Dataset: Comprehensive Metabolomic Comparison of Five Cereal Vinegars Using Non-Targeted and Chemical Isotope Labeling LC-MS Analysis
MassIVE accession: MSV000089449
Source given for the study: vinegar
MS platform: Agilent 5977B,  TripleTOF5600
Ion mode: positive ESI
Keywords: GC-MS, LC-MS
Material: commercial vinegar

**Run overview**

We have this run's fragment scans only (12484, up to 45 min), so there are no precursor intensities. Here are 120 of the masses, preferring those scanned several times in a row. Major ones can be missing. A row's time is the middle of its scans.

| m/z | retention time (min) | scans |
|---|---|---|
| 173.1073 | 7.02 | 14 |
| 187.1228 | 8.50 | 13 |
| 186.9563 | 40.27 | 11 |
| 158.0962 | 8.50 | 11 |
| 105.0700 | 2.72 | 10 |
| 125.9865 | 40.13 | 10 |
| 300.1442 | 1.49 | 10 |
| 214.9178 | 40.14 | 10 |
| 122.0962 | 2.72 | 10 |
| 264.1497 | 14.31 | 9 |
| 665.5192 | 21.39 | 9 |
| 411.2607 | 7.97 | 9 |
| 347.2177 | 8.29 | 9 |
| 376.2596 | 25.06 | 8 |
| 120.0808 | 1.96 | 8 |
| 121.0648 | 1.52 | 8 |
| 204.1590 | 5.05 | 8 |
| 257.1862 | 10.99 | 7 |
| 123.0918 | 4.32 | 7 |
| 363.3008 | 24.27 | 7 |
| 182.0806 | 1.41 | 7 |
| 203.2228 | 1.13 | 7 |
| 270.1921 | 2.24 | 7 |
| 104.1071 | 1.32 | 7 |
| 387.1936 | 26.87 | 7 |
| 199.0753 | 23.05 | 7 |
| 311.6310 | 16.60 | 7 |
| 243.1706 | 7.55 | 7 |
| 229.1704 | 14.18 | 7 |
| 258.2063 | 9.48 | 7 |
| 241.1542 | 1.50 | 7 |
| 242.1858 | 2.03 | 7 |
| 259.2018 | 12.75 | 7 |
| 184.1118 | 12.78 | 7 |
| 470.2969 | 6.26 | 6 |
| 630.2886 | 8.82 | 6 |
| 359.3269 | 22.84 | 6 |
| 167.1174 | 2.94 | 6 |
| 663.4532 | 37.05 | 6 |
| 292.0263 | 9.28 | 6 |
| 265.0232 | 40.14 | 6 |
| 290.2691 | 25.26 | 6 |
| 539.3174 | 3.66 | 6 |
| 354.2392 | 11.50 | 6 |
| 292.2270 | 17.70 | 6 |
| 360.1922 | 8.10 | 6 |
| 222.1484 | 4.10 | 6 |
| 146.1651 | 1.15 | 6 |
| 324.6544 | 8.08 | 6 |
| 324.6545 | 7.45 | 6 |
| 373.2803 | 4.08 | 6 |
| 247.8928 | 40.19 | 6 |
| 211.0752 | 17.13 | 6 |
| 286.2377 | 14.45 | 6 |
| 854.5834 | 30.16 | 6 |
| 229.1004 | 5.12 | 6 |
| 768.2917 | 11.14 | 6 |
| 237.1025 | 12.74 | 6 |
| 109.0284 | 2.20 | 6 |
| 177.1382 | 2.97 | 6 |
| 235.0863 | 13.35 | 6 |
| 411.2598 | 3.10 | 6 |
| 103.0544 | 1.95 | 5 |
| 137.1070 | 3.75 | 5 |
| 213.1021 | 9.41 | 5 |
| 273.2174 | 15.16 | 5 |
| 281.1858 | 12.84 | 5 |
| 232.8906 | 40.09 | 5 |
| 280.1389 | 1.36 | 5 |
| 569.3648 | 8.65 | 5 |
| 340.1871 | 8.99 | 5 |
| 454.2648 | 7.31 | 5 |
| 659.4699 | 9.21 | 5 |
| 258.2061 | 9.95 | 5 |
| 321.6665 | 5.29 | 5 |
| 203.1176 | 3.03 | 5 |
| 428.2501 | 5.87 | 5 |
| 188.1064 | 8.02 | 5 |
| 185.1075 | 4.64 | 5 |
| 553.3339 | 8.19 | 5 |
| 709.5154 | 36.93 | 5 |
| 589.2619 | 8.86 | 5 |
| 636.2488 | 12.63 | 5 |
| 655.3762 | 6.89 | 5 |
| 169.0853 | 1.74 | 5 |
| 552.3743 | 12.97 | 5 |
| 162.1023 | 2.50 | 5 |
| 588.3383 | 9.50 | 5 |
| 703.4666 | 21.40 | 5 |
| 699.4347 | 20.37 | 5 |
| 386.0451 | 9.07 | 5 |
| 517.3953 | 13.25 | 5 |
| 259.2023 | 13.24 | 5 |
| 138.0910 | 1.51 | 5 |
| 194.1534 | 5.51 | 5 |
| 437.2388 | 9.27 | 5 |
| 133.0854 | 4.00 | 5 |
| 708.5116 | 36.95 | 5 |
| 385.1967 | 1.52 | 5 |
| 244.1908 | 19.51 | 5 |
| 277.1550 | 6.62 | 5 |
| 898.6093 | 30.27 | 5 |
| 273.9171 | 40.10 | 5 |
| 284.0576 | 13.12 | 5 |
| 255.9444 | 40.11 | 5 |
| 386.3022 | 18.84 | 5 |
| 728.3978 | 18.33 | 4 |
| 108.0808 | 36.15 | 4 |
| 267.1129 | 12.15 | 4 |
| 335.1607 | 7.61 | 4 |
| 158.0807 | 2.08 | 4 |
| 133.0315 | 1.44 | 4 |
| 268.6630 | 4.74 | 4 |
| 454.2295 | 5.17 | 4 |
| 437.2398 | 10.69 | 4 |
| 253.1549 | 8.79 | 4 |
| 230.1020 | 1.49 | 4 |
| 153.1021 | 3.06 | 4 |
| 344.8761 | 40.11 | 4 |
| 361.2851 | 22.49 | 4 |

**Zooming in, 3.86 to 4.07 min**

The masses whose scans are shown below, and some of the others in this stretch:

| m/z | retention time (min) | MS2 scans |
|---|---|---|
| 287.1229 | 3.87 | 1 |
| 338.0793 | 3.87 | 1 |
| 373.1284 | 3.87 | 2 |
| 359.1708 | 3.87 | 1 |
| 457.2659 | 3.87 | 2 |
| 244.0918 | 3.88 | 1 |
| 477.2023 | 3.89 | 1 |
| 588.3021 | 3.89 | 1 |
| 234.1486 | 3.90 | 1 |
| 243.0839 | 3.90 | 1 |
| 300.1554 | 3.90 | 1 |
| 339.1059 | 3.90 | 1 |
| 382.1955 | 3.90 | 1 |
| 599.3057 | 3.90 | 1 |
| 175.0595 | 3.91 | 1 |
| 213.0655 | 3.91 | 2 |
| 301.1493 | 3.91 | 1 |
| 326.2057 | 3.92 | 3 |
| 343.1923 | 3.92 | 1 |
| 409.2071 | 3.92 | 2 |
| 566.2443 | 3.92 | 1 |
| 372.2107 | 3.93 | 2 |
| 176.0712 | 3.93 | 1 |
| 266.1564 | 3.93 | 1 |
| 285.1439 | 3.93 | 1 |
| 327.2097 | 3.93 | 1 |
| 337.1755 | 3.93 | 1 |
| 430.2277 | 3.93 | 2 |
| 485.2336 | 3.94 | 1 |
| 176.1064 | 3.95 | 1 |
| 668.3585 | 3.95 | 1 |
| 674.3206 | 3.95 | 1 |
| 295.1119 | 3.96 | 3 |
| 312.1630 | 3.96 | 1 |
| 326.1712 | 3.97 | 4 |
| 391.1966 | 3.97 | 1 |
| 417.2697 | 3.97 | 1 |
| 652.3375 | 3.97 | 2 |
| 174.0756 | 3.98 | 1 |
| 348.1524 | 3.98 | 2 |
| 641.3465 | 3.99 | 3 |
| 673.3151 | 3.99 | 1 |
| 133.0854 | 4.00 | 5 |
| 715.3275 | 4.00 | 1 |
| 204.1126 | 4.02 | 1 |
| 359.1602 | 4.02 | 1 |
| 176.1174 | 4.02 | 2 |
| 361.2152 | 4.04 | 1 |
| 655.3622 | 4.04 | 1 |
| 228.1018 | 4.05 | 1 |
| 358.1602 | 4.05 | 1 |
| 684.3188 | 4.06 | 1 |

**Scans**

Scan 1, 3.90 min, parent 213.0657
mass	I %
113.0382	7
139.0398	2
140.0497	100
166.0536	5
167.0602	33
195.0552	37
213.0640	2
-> Ion C12H9N2O2+, likely [M+H]+ of C12H8N2O2; structure open.
Peak assignments:
  113.0382 C9H5+
  140.0497 C10H6N+ loss of C2H3NO2
  167.0602 C11H7N2+ loss of CH2O2
  195.0552 C12H7N2O+ loss of H2O
  213.0640 precursor

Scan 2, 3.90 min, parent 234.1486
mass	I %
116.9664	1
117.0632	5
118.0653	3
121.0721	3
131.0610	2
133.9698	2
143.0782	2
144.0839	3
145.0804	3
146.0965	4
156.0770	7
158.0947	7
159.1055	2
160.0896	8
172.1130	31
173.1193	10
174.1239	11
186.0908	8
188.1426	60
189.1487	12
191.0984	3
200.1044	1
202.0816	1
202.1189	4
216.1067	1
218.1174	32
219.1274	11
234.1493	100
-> Ion formula C14H20NO2+; adduct and structure open.
Peak assignments:
  118.0653 C8H8N+
  146.0965 C10H12N+ loss of C4H8O2
  172.1130 C12H14N+ loss of C2H6O2
  186.0908 C12H12NO+
  188.1426 C13H18N+ loss of CH2O2
  218.1174 C13H16NO2+ loss of CH4
  234.1493 precursor

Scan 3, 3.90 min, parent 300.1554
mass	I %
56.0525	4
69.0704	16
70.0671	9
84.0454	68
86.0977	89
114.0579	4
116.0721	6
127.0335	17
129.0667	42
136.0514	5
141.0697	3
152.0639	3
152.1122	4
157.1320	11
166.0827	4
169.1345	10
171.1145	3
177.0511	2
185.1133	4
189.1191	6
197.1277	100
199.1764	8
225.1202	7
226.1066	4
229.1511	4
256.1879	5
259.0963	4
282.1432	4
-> Low-mass fragments fit 169.1345 C9H17N2O+, 84.0454 C4H6NO+, 69.0704 C5H9+.

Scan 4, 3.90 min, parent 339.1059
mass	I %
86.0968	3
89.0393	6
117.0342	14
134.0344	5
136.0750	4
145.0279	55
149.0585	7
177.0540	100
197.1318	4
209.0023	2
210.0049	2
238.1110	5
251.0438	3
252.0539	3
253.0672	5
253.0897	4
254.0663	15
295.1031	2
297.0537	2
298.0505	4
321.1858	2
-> Ion formula C16H19O8+; adduct and structure open. Class: Cinnamic acids and derivatives.
Peak assignments:
  89.0393 C7H5+
  117.0342 C8H5O+
  145.0279 C9H5O2+
  149.0585 C9H9O2+
  177.0540 C10H9O3+

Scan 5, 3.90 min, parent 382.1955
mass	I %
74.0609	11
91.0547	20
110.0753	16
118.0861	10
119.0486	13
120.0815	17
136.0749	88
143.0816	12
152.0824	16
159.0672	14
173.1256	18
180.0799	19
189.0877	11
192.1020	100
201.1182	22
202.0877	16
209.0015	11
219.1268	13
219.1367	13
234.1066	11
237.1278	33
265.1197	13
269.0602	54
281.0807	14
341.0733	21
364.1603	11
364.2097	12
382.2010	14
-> Low-mass fragments fit 120.0815 C8H10N+, 118.0861 C5H12NO2+, 91.0547 C7H7+, 74.0609 C3H8NO+.

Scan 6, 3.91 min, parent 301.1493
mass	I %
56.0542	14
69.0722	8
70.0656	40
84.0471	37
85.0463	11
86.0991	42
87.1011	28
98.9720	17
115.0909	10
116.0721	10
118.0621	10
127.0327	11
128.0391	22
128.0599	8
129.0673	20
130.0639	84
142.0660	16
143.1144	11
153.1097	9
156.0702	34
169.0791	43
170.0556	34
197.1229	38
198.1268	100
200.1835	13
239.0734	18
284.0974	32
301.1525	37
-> Low-mass fragments fit 142.0660 C10H8N+, 70.0656 C4H8N+.

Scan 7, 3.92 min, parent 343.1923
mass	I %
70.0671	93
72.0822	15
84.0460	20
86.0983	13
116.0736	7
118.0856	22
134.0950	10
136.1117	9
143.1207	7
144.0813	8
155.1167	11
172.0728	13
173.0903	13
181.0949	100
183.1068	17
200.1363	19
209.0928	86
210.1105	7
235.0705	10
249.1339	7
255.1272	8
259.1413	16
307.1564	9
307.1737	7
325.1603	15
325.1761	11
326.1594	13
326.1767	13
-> Low-mass fragments fit 144.0813 C10H10N+, 136.1117 C9H14N+, 118.0856 C5H12NO2+.

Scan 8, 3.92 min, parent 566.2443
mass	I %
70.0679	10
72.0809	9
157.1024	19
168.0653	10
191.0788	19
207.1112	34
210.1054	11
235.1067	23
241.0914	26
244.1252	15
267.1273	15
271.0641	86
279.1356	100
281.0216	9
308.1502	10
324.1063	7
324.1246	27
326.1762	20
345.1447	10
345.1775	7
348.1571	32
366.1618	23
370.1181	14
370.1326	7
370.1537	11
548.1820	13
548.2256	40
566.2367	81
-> Low-mass fragments fit 157.1024 C12H13+, 72.0809 C4H10N+.

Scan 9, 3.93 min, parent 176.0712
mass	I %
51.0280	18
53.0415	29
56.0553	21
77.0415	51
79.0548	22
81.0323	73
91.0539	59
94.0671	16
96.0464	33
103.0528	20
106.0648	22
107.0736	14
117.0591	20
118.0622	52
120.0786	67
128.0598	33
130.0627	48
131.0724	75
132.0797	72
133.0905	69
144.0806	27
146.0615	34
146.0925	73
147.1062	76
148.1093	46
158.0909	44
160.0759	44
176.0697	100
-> Ion C10H10NO2+, likely [M+H]+ of C10H9NO2; structure open.

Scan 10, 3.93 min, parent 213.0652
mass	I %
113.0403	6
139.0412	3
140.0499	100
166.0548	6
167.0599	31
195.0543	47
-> Ion C12H9N2O2+, likely [M+H]+ of C12H8N2O2; structure open.
Peak assignments:
  140.0499 C10H6N+ loss of C2H3NO2
  167.0599 C11H7N2+ loss of CH2O2
  195.0543 C12H7N2O+ loss of H2O

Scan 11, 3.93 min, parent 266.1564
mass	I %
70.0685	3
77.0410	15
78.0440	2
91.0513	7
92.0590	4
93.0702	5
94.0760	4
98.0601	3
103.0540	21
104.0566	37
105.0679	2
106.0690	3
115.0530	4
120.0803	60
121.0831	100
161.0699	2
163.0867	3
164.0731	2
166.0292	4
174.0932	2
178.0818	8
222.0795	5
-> Ion formula probably C14H21N2O3+. What was isolated is the M+1 isotope of that ion.

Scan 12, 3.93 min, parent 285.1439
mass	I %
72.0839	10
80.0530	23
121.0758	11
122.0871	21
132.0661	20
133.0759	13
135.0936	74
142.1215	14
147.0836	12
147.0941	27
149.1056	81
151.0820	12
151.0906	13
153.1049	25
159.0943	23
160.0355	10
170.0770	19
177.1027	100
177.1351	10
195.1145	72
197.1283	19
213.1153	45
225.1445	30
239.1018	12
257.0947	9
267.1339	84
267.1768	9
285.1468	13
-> Ion C13H21N2O5+, likely [M+H]+ of C13H20N2O5; structure open.

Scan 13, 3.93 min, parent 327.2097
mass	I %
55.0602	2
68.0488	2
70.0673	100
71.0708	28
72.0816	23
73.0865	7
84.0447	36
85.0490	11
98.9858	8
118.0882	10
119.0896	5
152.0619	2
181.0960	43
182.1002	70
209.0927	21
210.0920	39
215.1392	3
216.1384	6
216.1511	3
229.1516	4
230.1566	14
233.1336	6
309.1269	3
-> Ion formula probably C16H28N3O4+. What was isolated is the M+1 isotope of that ion.

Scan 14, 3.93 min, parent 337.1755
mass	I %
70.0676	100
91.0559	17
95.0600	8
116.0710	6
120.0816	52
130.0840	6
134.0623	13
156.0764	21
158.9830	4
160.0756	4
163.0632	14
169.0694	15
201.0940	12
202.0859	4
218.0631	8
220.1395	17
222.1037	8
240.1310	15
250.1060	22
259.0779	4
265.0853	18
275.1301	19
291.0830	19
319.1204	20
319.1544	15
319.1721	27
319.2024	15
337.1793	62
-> Low-mass fragments fit 120.0816 C8H10N+, 116.0710 C5H10NO2+, 95.0600 C5H7N2+.

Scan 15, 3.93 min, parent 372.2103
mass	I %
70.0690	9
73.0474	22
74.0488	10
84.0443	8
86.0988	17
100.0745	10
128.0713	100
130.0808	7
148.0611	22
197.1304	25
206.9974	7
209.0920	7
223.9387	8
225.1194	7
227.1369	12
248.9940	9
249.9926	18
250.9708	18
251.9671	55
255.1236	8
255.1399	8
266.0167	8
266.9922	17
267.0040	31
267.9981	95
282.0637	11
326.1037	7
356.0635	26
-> Ion formula probably C17H30N3O6+. This scan alone may not settle the call. Much of the strong signal is not assigned to this ion.

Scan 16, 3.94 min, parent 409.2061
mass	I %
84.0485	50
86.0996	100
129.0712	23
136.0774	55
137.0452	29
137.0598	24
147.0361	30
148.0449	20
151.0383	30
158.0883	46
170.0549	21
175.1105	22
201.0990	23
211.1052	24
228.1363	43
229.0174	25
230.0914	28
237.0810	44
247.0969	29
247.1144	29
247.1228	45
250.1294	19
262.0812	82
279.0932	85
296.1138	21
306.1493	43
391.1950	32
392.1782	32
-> Precursor loses NH3 to 392.1782, H2O to 391.1950. Low-mass fragments fit 170.0549 C6H8N3O3+.

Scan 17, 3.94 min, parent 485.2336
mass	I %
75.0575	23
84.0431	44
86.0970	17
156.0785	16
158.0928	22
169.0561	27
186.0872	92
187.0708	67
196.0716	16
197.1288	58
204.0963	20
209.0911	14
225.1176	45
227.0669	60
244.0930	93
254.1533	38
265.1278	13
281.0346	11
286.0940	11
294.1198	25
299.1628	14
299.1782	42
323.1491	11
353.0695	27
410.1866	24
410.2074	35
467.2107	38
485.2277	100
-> Low-mass fragments fit 86.0970 C5H12N+.

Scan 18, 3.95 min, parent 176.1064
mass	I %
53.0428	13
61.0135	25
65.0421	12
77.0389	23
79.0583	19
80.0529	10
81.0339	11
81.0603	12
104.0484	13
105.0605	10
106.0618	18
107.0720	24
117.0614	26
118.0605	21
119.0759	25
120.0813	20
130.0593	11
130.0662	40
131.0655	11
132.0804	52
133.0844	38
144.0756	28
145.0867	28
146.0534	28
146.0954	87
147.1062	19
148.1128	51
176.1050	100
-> Precursor loses CO to 148.1128, CH2O to 146.0954. Candidate ion formulas, none certain: C11H14NO+ 0.70. If right, neutral C11H13NO, [M+H]+. If C11H14NO+: fragment formulas: 148.1128 C10H14N+, 146.0954 C10H12N+, 132.0804 C9H10N+, 130.0662 C9H8N+, 120.0813 C8H10N+, 104.0484 C7H6N+, 81.0339 C5H5O+, 77.0389 C6H5+.

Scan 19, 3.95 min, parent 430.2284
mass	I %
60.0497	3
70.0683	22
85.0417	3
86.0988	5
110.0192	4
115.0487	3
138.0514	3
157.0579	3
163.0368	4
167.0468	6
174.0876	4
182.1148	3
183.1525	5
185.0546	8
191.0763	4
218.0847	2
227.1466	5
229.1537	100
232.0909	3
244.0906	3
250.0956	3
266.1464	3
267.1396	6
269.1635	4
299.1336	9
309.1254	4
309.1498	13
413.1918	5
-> Ion formula probably C18H32N5O7+.
Peak assignments:
  174.0876 C6H12N3O3+
  229.1537 C11H21N2O3+
  299.1336 C12H19N4O5+

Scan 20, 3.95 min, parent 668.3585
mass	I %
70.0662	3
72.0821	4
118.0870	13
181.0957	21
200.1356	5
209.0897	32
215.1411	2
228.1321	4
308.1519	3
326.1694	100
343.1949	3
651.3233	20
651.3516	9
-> Ion formula probably C30H50N7O10+. Another ion of the same compound would help confirm this.
Peak assignments:
  118.0870 C5H12NO2+

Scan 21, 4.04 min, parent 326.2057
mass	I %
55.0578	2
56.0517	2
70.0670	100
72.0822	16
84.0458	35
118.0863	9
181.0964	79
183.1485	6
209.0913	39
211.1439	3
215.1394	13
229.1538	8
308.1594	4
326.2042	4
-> Ion C16H28N3O4+, likely [M+H]+ of C16H27N3O4; structure open.

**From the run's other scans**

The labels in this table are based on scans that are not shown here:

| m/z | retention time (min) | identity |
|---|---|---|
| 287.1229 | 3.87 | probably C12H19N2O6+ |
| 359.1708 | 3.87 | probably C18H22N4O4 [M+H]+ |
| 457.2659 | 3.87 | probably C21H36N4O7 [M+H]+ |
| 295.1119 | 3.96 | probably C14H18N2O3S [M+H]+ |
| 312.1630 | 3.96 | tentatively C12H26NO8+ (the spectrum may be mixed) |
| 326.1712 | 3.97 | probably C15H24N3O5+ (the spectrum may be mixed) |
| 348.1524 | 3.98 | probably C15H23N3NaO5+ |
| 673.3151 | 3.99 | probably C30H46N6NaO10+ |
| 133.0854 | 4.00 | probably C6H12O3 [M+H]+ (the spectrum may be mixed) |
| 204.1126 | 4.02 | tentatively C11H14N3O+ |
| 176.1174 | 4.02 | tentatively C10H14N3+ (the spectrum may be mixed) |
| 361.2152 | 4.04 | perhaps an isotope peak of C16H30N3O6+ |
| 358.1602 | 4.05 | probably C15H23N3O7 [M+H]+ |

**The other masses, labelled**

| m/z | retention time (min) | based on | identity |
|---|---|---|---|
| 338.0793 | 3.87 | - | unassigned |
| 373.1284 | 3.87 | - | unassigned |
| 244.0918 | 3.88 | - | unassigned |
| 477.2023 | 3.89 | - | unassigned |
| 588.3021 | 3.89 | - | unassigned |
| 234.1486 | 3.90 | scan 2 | C14H20NO2+ |
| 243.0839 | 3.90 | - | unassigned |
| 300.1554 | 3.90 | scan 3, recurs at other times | unassigned (perhaps background, or a peak's tail) |
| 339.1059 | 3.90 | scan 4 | C16H19O8+ |
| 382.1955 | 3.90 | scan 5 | unassigned |
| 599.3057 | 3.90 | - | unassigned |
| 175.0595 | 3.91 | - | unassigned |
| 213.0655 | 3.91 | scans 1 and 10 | probably C12H8N2O2 [M+H]+ |
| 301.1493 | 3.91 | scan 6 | unassigned |
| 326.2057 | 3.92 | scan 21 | probably C16H27N3O4 [M+H]+ |
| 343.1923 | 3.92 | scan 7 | unassigned |
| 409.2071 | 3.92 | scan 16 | unassigned |
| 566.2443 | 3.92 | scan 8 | unassigned |
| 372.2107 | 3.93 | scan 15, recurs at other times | tentatively C17H30N3O6+ (the spectrum may be mixed) (perhaps background, or a peak's tail) |
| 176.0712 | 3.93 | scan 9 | probably C10H9NO2 [M+H]+ |
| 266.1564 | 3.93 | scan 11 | perhaps an isotope peak of C14H21N2O3+ |
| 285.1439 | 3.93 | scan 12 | probably C13H20N2O5 [M+H]+ |
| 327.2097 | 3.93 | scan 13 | perhaps an isotope peak of C16H28N3O4+ |
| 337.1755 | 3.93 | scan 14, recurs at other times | unassigned (perhaps background, or a peak's tail) |
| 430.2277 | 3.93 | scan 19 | tentatively C18H32N5O7+ |
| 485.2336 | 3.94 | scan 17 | unassigned |
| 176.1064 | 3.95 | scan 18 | unassigned |
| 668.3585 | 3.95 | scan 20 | tentatively C30H50N7O10+ |
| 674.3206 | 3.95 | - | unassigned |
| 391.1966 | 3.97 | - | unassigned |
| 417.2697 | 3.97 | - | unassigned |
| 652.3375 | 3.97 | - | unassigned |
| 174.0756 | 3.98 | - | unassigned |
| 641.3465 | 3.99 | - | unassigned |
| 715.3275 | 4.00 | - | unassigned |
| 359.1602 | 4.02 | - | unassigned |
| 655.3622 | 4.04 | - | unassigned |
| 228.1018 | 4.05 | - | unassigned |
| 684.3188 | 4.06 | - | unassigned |